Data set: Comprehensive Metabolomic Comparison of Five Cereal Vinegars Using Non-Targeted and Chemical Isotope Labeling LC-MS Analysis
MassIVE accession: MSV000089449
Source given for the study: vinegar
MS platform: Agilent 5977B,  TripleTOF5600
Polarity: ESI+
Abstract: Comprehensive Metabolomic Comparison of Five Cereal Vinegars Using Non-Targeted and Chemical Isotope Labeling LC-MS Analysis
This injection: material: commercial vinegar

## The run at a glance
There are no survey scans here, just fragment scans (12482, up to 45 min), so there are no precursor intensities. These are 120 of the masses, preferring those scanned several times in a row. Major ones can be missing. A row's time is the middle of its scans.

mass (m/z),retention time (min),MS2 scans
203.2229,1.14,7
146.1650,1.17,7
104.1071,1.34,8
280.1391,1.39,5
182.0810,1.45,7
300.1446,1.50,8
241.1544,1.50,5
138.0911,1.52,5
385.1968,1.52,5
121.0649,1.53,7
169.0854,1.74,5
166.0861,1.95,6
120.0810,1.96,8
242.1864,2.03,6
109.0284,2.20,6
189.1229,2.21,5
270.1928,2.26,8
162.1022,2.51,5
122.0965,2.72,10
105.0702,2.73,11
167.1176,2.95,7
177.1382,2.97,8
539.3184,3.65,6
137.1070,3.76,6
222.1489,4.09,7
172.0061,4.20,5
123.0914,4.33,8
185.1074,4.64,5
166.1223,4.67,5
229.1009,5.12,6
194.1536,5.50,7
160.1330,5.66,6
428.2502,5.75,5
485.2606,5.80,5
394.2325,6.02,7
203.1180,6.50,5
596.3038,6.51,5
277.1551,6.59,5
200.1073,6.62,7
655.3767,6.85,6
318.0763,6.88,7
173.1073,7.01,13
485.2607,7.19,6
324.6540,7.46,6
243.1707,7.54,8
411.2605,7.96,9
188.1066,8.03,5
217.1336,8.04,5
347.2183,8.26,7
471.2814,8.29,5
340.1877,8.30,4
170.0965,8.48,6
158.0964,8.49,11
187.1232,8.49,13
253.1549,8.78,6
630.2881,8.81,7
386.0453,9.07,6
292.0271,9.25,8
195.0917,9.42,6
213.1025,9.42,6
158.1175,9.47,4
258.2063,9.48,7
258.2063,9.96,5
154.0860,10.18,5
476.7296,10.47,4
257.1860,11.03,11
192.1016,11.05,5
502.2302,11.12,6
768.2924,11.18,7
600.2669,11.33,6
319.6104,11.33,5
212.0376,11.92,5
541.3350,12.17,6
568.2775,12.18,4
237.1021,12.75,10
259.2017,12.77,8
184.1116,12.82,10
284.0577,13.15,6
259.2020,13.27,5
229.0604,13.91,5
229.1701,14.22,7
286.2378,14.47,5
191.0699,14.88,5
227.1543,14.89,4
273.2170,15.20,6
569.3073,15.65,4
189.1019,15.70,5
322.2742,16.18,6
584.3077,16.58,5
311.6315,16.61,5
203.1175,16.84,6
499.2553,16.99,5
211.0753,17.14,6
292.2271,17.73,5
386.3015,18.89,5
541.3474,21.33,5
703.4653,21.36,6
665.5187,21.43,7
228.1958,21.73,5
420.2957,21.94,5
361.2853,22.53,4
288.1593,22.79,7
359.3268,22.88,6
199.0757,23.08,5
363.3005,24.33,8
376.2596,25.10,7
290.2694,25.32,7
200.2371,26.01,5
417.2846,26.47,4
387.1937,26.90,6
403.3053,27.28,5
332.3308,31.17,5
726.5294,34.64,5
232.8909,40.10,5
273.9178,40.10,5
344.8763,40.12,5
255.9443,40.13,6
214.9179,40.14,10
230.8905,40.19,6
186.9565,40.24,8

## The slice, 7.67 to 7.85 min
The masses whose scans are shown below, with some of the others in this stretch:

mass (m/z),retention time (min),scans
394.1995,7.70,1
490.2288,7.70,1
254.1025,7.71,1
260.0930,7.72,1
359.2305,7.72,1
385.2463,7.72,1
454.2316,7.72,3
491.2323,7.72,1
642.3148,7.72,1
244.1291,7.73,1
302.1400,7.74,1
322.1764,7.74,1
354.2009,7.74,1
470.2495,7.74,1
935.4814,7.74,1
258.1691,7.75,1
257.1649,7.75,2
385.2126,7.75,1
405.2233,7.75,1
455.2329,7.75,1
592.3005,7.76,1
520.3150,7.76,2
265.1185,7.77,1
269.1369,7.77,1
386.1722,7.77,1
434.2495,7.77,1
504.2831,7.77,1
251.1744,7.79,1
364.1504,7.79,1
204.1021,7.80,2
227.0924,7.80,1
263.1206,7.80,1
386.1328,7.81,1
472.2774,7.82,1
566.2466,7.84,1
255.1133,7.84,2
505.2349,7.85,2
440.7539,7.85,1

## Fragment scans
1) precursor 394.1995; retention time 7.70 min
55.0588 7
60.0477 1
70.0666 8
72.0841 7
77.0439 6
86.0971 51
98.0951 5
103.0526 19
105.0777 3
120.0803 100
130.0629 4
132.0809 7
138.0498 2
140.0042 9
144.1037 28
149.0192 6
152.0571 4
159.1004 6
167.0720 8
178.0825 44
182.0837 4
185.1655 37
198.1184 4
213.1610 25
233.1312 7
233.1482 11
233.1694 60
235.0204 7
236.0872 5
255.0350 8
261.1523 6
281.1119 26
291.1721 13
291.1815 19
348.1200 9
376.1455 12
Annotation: Small ions: 132.0809 C9H10N+, 86.0971 C5H12N+. Often a marker: 86.0971 (leucine or isoleucine immonium); isomers are possible.

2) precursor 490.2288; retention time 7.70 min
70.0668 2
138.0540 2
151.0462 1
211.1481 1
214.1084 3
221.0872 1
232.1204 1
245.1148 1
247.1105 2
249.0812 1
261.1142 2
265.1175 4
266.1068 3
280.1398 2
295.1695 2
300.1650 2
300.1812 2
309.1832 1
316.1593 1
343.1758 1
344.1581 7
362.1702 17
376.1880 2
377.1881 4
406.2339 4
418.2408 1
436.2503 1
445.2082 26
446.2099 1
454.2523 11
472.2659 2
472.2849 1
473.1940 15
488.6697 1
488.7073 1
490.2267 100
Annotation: C21H33N5NaO7+; most likely C21H33N5O7 as [M+Na]+. No structure assigned. Class: Polypeptides. This ion alone may not settle the call.
Fragment ions:
247.1105 = C16H16NaO+
249.0812 = C5H14N4NaO6+
266.1068 = C5H17N5NaO6+
300.1650 = C10H23N5NaO4+
316.1593 = C10H23N5NaO5+
418.2408 = C19H33N5NaO4+
445.2082 = C20H30N4NaO6+
490.2267 = precursor

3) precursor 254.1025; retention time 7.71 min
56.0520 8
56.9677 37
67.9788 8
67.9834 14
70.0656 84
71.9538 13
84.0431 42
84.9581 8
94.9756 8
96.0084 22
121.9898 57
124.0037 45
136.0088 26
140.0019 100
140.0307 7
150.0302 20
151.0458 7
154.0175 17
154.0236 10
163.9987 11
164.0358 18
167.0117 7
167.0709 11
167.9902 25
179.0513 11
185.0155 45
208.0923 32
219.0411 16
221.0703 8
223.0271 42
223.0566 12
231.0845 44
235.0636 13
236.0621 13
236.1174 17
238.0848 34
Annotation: Small ions: 96.0084 C4H2NO2+, 70.0656 C4H8N+. Often a marker: 70.0656 (proline immonium); isomers are possible.

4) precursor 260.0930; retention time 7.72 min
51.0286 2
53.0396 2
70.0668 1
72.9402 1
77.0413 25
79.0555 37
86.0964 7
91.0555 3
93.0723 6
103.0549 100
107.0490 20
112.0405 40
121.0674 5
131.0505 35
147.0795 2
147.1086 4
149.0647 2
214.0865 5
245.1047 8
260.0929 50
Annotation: Best ion formula, uncertain: C14H14NO4+.
Fragment ions:
79.0555 = C6H7+
103.0549 = C8H7+
107.0490 = C7H7O+
112.0405 = C5H6NO2+
131.0505 = C9H7O+
214.0865 = C13H12NO2+
260.0929 = precursor

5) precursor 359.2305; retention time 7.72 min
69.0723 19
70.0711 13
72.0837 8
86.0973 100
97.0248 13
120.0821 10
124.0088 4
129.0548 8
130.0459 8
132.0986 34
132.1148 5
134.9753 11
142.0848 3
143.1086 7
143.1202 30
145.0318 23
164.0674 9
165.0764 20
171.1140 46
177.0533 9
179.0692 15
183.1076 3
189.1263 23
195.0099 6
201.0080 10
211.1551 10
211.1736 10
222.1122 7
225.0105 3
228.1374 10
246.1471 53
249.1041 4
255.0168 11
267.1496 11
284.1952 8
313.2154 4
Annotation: Best ion formula, uncertain: C16H31N4O5+. This spectrum alone may not be enough to confirm it.
Fragment ions:
86.0973 = C5H12N+
120.0821 = C8H10N+
129.0548 = C6H9O3+
164.0674 = C4H10N3O4+
165.0764 = C6H13O5+
171.1140 = C8H15N2O2+
179.0692 = C8H9N3O2+•
189.1263 = C11H15N3+•
211.1551 = C10H19N4O+
Chance of each structure for C16H30N4O5 [M+H]+:
Gln-Val-Leu, CC(C)CC(NC(=O)C(NC(=O)C(N)CCC(N)=O)C(C)C)C(=O)O 12%
other 88%

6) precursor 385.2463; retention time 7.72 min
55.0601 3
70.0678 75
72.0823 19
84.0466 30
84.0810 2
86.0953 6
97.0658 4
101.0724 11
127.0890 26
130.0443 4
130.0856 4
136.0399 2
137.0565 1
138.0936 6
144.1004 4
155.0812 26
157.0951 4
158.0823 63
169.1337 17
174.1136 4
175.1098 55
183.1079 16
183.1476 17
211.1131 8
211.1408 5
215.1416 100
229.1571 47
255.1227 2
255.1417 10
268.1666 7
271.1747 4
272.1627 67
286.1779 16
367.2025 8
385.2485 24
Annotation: Best ion formula, uncertain: C18H33N4O5+. This spectrum alone may not be enough to confirm it.

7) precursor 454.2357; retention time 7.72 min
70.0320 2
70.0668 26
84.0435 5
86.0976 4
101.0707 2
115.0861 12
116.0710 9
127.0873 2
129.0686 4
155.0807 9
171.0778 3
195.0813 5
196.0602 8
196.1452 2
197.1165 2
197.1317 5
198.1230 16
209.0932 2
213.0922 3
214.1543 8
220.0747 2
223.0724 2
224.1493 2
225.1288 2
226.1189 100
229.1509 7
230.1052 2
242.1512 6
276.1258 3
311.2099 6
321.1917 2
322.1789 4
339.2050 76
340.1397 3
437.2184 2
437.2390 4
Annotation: Small ions: 116.0710 C5H10NO2+, 115.0861 C5H11N2O+.

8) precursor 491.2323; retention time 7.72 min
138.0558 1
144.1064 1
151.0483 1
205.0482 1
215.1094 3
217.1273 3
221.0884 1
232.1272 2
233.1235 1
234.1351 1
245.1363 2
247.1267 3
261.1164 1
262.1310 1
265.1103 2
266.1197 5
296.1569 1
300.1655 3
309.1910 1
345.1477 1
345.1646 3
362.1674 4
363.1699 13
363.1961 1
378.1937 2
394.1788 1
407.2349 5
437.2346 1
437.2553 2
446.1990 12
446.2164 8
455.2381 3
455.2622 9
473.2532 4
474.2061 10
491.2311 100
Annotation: Neutral losses: NH3 to 474.2061. Small ions: 138.0558 C7H8NO2+.

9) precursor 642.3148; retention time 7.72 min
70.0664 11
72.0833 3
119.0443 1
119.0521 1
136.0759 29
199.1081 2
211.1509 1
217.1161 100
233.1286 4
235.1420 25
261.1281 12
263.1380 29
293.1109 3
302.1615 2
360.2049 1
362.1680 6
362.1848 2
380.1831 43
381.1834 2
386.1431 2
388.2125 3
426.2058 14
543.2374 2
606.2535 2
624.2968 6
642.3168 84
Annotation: C32H44N5O9+; most likely C32H43N5O9 as [M+H]+. No structure assigned. Class: Polypeptides.
Fragment ions:
70.0664 = C4H8N+
136.0759 = C8H10NO+
233.1286 = C13H17N2O2+
261.1281 = C19H17O+
362.1680 = C13H24N5O7+
380.1831 = C18H26N3O6+
426.2058 = C23H28N3O5+
642.3168 = precursor
Chance of each structure for C32H43N5O9 [M+H]+:
CC(C)C(NC(=O)C(N)Cc1ccc(O)cc1)C(=O)NC(Cc1ccc(O)cc1)C(=O)N1CCCC1C(=O)NC(C(=O)O)C(C)O (in silico) 11%
other 89%

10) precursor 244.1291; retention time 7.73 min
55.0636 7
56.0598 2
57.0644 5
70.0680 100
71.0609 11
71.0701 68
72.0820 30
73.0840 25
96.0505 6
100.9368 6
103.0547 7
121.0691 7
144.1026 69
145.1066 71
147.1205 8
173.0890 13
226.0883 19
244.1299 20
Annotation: Best ion formula, uncertain: C10H18N3O4+. Possibly formed in the source.

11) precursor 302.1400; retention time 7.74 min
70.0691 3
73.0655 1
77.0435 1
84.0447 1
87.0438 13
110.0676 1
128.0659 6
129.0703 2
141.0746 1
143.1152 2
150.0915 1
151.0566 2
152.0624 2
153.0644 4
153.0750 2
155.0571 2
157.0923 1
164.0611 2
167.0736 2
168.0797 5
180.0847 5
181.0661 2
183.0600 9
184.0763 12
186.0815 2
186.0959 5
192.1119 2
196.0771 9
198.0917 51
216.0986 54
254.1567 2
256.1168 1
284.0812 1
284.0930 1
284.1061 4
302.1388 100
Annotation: Best ion formula, uncertain: C17H20NO4+.
Fragment ions:
87.0438 = C4H7O2+
184.0763 = C12H10NO+
196.0771 = C13H10NO+
198.0917 = C13H12NO+
302.1388 = precursor

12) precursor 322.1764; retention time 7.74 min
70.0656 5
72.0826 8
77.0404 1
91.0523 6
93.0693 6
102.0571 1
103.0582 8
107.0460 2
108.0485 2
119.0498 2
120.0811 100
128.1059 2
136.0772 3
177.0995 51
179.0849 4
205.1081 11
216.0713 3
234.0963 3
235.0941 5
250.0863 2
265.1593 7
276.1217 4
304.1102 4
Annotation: Small ions: 120.0811 C8H10N+, 70.0656 C4H8N+. Often a marker: 120.0811 (phenylalanine immonium); isomers are possible.

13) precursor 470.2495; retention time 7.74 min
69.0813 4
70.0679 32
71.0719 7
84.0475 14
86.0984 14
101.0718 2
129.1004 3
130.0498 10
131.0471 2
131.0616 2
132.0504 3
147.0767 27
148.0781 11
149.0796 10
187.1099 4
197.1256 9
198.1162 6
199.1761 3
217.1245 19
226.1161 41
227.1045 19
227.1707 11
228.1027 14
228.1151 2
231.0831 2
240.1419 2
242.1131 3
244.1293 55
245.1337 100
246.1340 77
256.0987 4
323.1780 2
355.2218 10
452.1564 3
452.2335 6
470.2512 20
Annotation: Small ions: 147.0767 C5H11N2O3+, 130.0498 C5H8NO3+.

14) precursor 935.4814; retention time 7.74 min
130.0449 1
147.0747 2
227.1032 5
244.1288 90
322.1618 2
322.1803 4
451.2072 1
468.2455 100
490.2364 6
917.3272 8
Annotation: Elutes with scan 2, and together they fit one molecule, C21H33N5O7, as [M+Na]+ there and [2M+H]+ here. That would make the ion C42H67N10O14+.

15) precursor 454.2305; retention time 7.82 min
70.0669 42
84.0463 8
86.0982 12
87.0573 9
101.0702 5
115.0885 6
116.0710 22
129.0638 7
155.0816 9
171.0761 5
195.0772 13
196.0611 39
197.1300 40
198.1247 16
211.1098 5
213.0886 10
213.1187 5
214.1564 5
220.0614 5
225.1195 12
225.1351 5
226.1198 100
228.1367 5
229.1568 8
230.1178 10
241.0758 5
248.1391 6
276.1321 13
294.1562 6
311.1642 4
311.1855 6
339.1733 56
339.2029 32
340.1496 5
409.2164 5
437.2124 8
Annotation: Small ions: 116.0710 C5H10NO2+, 101.0702 C4H9N2O+.

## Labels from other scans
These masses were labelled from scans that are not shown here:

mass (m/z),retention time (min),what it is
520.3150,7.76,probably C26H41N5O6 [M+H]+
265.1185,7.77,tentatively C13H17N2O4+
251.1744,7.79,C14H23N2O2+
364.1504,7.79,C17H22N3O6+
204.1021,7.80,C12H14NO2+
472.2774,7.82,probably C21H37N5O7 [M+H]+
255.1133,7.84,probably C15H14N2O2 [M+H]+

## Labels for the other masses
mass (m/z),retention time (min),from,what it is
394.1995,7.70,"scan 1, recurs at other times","unknown (perhaps background, or a peak's tail)"
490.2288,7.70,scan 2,probably C21H33N5O7 [M+Na]+
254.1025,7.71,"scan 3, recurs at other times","unknown (perhaps background, or a peak's tail)"
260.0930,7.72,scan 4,tentatively C14H14NO4+
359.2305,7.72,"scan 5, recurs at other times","tentatively C16H31N4O5+ (perhaps background, or a peak's tail)"
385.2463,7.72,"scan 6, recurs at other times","tentatively C18H33N4O5+ (perhaps background, or a peak's tail)"
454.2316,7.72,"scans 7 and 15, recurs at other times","unknown (perhaps background, or a peak's tail)"
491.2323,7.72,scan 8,unknown
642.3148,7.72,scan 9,probably C32H43N5O9 [M+H]+
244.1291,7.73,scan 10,tentatively C10H18N3O4+
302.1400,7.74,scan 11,tentatively C17H20NO4+
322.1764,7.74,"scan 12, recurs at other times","unknown (perhaps background, or a peak's tail)"
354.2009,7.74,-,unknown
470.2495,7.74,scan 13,unknown
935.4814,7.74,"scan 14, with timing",probably [2M+H]+ of the molecule that gives 490.2288 (C21H33N5O7)
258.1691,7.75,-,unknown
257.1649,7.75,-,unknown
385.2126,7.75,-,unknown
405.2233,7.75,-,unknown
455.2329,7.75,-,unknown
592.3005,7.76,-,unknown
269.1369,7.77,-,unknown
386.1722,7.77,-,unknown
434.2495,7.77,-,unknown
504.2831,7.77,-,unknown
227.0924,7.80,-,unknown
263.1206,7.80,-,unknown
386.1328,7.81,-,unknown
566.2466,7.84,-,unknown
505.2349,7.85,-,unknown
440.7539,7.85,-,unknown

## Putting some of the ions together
- At 7.70 min, 2 masses probably come from one molecule, C21H33N5O7: 490.2288 [M+Na]+ and 935.4814 [2M+H]+.